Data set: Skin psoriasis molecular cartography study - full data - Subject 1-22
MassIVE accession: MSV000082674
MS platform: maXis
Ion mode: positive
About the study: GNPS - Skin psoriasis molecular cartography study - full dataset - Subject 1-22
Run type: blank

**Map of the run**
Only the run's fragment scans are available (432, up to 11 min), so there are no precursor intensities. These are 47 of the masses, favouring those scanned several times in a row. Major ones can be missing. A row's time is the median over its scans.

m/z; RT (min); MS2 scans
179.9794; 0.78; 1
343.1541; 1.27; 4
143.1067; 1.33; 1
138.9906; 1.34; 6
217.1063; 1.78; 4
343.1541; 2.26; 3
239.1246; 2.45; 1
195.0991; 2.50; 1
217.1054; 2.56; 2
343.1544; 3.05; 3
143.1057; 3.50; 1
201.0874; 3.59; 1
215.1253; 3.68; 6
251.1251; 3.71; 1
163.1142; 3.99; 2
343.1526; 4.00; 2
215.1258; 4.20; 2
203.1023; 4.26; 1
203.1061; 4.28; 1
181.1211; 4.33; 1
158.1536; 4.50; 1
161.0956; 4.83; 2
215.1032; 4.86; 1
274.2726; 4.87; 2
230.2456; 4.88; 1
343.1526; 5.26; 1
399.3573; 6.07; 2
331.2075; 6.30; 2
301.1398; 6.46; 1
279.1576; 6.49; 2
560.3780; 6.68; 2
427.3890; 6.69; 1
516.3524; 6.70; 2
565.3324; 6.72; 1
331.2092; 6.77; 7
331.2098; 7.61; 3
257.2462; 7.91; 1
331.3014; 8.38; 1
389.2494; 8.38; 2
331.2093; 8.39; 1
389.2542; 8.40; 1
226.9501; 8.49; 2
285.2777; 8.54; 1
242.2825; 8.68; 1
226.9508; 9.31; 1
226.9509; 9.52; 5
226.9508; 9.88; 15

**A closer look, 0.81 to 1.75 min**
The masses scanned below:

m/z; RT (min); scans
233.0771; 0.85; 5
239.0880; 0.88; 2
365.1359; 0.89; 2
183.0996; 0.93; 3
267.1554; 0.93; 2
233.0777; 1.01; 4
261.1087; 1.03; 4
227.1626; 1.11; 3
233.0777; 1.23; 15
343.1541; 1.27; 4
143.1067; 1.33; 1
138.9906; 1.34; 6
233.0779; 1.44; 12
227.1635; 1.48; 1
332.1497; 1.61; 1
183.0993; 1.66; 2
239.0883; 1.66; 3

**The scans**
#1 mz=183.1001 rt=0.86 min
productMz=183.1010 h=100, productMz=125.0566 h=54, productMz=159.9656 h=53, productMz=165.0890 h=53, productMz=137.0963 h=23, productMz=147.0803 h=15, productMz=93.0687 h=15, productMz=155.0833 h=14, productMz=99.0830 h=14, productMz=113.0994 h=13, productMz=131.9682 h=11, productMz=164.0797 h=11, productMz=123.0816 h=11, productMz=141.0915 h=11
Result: Tentative composition C10H15O3+. This scan alone may not settle the call.

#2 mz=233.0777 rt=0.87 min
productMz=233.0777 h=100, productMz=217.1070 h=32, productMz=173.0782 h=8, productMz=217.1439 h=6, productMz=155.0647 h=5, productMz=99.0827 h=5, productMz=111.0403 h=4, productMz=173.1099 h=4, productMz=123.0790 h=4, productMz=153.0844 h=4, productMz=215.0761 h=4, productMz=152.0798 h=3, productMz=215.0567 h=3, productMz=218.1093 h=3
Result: Tentative composition C11H14NaO4+. Another ion of the same compound would help confirm this.

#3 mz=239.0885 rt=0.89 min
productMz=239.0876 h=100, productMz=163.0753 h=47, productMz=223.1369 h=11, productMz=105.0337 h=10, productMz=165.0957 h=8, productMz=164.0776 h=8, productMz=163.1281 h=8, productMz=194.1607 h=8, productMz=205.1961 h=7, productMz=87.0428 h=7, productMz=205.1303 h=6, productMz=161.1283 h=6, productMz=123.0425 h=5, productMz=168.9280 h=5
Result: Tentative composition C10H16NaO5+. Another ion of the same compound would help confirm this. Estimated probability 0.69.
Peaks:
m/z 87.0428 C4H7O2+ (C6H9NaO3 lost)
m/z 105.0337 C7H5O+
m/z 123.0425 C5H8NaO2+ (C5H8O3 lost)
m/z 163.0753 C10H11O2+
m/z 239.0876 C10H16NaO5+ precursor

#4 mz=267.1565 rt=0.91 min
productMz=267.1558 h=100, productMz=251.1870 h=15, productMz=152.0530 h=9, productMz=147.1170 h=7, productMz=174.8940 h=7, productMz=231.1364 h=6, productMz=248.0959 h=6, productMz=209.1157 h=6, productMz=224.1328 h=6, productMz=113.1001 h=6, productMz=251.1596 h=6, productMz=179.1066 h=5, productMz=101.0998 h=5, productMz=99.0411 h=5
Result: Neutral losses: 2 H2O to 231.1364.

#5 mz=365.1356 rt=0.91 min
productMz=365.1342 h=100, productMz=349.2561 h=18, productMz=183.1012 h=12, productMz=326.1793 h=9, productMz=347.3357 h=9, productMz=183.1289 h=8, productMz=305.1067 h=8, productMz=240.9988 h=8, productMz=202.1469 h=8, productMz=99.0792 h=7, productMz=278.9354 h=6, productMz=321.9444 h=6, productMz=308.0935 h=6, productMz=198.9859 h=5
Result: The ion is C20H22NaO5+. Another ion of the same compound would help confirm this.

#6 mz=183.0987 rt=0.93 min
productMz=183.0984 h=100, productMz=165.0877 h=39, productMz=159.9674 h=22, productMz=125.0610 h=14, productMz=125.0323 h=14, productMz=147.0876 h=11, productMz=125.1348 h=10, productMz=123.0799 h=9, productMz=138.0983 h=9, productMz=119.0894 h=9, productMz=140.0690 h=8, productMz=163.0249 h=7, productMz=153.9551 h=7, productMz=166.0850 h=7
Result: Neutral losses: H2O to 165.0877.

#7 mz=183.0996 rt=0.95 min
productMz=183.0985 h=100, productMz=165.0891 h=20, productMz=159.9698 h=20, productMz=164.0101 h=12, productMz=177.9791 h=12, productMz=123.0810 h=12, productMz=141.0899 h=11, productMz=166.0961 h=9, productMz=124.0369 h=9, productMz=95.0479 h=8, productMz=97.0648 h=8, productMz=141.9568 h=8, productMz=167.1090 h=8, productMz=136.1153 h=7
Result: Neutral losses: H2O to 165.0891, C2H2O to 141.0899.

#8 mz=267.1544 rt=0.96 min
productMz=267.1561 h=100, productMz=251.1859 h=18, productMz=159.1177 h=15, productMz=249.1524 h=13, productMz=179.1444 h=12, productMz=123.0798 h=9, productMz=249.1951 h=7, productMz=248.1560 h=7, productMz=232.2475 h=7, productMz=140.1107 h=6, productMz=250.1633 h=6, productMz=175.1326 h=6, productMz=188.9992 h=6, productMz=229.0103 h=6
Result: Tentative composition C13H24NaO4+. This scan alone may not settle the call.

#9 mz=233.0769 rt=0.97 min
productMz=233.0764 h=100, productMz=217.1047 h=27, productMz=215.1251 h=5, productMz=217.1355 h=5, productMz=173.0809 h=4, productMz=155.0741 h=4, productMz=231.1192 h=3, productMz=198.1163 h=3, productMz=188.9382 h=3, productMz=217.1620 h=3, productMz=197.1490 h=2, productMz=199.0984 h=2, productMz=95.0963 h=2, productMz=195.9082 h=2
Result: Tentative composition C11H14NaO4+. Another ion of the same compound would help confirm this.

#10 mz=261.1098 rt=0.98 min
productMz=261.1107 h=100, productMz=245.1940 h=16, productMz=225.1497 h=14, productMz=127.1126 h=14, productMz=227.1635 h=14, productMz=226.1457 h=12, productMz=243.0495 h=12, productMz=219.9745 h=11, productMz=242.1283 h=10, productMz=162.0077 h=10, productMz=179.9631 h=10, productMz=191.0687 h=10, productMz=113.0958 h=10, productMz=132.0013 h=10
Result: Tentative composition C13H18NaO4+. Another ion of the same compound would help confirm this.

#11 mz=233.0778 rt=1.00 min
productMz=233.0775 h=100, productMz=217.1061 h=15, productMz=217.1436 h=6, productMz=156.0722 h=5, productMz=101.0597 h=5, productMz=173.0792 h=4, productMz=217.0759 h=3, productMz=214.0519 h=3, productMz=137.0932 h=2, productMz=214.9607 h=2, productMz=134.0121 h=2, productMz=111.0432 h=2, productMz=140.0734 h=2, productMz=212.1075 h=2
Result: Tentative composition C11H14NaO4+. Another ion of the same compound would help confirm this.

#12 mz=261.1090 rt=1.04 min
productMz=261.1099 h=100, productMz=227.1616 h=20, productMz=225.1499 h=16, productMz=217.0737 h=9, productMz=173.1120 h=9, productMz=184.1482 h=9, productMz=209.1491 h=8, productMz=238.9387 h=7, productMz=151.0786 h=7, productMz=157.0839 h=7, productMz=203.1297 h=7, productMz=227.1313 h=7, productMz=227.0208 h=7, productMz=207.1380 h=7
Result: Tentative composition C13H18NaO4+. Another ion of the same compound would help confirm this.

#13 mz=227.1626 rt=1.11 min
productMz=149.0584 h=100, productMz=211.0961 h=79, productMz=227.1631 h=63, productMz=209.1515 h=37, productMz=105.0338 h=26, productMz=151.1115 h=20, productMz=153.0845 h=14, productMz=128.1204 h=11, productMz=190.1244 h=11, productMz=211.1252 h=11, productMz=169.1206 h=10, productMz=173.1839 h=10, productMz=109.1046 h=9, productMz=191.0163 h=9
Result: Tentative composition C13H23O3+. This scan alone may not settle the call. Much of the strong signal is not assigned to this ion.

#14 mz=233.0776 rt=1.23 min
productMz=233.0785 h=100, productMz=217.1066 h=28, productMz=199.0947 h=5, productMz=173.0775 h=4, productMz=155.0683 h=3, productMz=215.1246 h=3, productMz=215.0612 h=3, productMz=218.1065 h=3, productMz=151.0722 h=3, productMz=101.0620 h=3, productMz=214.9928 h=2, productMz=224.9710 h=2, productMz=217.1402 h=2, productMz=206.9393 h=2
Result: Tentative composition C11H14NaO4+. Another ion of the same compound would help confirm this.

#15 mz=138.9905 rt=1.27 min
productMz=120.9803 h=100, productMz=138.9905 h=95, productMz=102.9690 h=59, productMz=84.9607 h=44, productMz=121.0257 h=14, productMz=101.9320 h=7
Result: Reads as calcium adduct ion (CaCH7O5+). This scan alone may not settle the call. Estimated probability 0.50.

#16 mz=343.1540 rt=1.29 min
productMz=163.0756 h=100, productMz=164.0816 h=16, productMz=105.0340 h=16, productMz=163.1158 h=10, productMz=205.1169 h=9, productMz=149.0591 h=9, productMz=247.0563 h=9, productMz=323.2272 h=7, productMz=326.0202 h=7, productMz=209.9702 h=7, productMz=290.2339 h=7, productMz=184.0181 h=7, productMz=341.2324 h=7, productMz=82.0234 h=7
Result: Likely Di(propylene glycol) dibenzoate, CC(COCC(C)OC(=O)c1ccccc1)OC(=O)c1ccccc1 or a close isomer (C20H22O5, [M+H]+). Estimated probability 0.74.
Chance of each structure for C20H22O5 [M+H]+:
0.43 Di(propylene glycol) dibenzoate, CC(COCC(C)OC(=O)c1ccccc1)OC(=O)c1ccccc1
0.03 2-(2-benzoyloxypropoxy)propyl benzoate, CC(COC(=O)c1ccccc1)OCC(C)OC(=O)c1ccccc1
0.54 other
Peaks:
m/z 105.0340 C7H5O+
m/z 149.0591 C9H9O2+ (C11H14O3 lost)
m/z 163.0756 C10H11O2+ (C10H12O3 lost)

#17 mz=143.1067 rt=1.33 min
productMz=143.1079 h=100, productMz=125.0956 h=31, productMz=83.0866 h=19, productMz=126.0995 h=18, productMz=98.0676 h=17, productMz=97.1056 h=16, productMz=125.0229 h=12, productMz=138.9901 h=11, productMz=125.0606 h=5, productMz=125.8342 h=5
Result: The ion is C8H15O2+. This scan alone may not settle the call.

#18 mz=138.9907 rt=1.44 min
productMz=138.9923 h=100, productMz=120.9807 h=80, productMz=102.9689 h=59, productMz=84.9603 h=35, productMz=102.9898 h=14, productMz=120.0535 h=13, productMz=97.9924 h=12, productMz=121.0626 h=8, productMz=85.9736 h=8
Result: Likely inorganic or metal-containing ion. Estimated probability 0.80.

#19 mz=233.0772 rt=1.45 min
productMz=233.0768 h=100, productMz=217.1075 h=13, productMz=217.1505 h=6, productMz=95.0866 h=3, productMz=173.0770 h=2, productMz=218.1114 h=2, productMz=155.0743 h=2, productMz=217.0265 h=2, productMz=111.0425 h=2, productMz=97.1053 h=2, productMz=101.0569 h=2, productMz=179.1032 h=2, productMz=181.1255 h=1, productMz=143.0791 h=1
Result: Tentative composition C11H14NaO4+. Another ion of the same compound would help confirm this.

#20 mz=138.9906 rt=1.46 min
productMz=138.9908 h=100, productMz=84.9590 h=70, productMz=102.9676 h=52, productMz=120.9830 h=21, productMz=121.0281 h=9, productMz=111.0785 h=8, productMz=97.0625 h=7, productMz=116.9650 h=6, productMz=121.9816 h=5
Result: Likely inorganic or metal-containing ion. This scan alone may not settle the call. Estimated probability 0.78.

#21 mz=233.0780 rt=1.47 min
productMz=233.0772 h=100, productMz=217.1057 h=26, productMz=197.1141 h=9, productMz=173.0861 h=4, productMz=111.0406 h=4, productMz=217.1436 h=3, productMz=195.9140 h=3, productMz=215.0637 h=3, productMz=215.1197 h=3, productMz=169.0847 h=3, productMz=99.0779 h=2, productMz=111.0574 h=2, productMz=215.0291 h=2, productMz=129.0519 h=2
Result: Tentative composition C11H14NaO4+. Another ion of the same compound would help confirm this.

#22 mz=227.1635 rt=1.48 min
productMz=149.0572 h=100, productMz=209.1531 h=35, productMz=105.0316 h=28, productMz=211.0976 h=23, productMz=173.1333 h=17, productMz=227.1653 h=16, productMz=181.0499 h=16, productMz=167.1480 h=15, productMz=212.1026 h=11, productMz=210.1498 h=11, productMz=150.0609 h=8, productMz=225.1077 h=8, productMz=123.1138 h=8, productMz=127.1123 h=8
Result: Tentative composition C13H23O3+. Much of the strong signal is not assigned to this ion.

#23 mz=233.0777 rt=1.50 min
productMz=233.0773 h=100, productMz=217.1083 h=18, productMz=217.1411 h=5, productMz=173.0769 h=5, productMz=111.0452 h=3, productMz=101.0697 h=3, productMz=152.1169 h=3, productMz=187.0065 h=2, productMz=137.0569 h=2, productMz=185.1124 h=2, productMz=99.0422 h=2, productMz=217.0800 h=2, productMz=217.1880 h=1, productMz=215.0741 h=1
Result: Tentative composition C11H14NaO4+. Another ion of the same compound would help confirm this.

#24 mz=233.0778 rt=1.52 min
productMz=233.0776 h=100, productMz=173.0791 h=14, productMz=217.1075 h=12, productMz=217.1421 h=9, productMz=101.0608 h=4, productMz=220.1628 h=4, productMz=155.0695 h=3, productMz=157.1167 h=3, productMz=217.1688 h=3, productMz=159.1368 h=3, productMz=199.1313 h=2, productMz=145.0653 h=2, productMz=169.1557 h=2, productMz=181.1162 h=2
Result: Tentative composition C11H14NaO4+. Another ion of the same compound would help confirm this.

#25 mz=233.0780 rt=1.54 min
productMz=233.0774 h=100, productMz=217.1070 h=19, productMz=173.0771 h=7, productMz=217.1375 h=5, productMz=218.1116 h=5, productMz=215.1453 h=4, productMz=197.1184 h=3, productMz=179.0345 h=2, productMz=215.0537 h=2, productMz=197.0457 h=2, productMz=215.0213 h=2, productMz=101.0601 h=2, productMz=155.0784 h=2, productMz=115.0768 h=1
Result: Tentative composition C11H14NaO4+. Another ion of the same compound would help confirm this.

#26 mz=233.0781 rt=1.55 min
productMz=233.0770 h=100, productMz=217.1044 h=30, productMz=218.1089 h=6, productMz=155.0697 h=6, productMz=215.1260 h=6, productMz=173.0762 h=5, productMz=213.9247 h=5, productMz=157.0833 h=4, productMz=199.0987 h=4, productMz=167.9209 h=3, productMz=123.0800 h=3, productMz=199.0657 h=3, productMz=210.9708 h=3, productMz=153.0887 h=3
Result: Tentative composition C11H14NaO4+. Another ion of the same compound would help confirm this.

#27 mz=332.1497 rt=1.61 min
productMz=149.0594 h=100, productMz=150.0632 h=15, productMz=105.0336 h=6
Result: Likely Diethylene glycol dibenzoate, O=C(OCCOCCOC(=O)c1ccccc1)c1ccccc1 (C18H18O5, [M+NH4]+). Estimated probability 0.76. Class: Benzene and substituted derivatives.
Chance of each structure for C18H18O5 [M+NH4]+:
0.76 Diethylene glycol dibenzoate, O=C(OCCOCCOC(=O)c1ccccc1)c1ccccc1
0.24 other
Peaks:
m/z 105.0336 C7H5O+ benzoyl
m/z 149.0594 C9H9O2+ (piece *CCOC(=O)c1ccccc1)

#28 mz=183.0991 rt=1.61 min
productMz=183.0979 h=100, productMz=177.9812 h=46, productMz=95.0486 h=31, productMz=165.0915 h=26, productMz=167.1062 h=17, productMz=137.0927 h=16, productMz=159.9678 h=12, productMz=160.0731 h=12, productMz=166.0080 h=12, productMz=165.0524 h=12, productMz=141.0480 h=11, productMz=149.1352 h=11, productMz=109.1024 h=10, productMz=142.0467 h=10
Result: C8H16NaO3+; most likely C8H16O3 as [M+Na]+. No structure assigned.

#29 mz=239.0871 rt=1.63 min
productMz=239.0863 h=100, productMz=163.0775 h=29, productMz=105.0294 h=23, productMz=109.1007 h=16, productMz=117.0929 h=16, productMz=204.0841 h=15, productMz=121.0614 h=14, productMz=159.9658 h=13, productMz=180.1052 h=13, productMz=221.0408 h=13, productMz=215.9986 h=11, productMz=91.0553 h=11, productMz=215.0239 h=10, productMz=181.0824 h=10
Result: Low-mass fragments fit 109.1007 C8H13+, 91.0553 C7H7+.

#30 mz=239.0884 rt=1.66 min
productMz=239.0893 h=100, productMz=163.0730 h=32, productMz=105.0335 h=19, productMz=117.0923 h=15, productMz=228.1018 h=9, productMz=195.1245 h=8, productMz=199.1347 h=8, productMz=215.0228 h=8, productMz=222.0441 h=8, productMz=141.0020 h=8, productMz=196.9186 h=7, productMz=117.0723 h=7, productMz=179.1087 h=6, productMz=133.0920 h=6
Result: Tentative composition C10H16NaO5+. Another ion of the same compound would help confirm this.

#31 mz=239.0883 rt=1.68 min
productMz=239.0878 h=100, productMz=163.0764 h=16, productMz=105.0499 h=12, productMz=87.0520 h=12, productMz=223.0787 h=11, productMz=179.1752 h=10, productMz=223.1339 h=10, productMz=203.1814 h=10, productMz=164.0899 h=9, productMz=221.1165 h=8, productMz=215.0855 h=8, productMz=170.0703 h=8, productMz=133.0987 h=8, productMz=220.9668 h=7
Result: Tentative composition C10H16NaO5+. Another ion of the same compound would help confirm this.

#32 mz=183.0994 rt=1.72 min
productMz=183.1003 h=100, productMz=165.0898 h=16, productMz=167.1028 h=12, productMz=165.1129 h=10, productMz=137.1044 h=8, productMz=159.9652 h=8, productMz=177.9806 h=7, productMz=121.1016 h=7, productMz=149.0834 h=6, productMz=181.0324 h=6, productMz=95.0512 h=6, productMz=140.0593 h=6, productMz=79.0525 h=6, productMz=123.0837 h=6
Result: Tentative composition C6H11N6O+. This scan alone may not settle the call.

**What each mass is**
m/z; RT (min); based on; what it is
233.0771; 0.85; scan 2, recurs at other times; tentatively C11H14NaO4+ (perhaps background, or a peak's tail)
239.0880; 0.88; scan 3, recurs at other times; tentatively C10H16NaO5+ (perhaps background, or a peak's tail)
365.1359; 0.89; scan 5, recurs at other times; probably C20H22NaO5+ (perhaps background, or a peak's tail)
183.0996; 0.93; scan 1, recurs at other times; tentatively C10H15O3+ (perhaps background, or a peak's tail)
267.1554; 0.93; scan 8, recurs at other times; tentatively C13H24NaO4+ (perhaps background, or a peak's tail)
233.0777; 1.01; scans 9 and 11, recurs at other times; tentatively C11H14NaO4+ (perhaps background, or a peak's tail)
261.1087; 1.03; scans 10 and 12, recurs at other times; tentatively C13H18NaO4+ (perhaps background, or a peak's tail)
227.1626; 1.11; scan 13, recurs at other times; tentatively C13H23O3+ (the spectrum may be mixed) (perhaps background, or a peak's tail)
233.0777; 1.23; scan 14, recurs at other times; tentatively C11H14NaO4+ (perhaps background, or a peak's tail)
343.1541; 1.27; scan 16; likely Di(propylene glycol) dibenzoate or an isomer, C20H22O5 [M+H]+, usually a lab contaminant
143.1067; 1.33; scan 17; probably C8H15O2+
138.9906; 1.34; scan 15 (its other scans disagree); probably a calcium adduct ion
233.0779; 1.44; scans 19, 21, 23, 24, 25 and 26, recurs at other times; tentatively C11H14NaO4+ (perhaps background, or a peak's tail)
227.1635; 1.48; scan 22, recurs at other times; tentatively C13H23O3+ (the spectrum may be mixed) (perhaps background, or a peak's tail)
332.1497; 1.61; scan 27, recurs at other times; likely Diethylene glycol dibenzoate, C18H18O5 [M+NH4]+, usually a lab contaminant (perhaps background, or a peak's tail)
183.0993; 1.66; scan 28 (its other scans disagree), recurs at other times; probably C8H16O3 [M+Na]+ (perhaps background, or a peak's tail)
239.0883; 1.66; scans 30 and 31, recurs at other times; tentatively C10H16NaO5+ (perhaps background, or a peak's tail)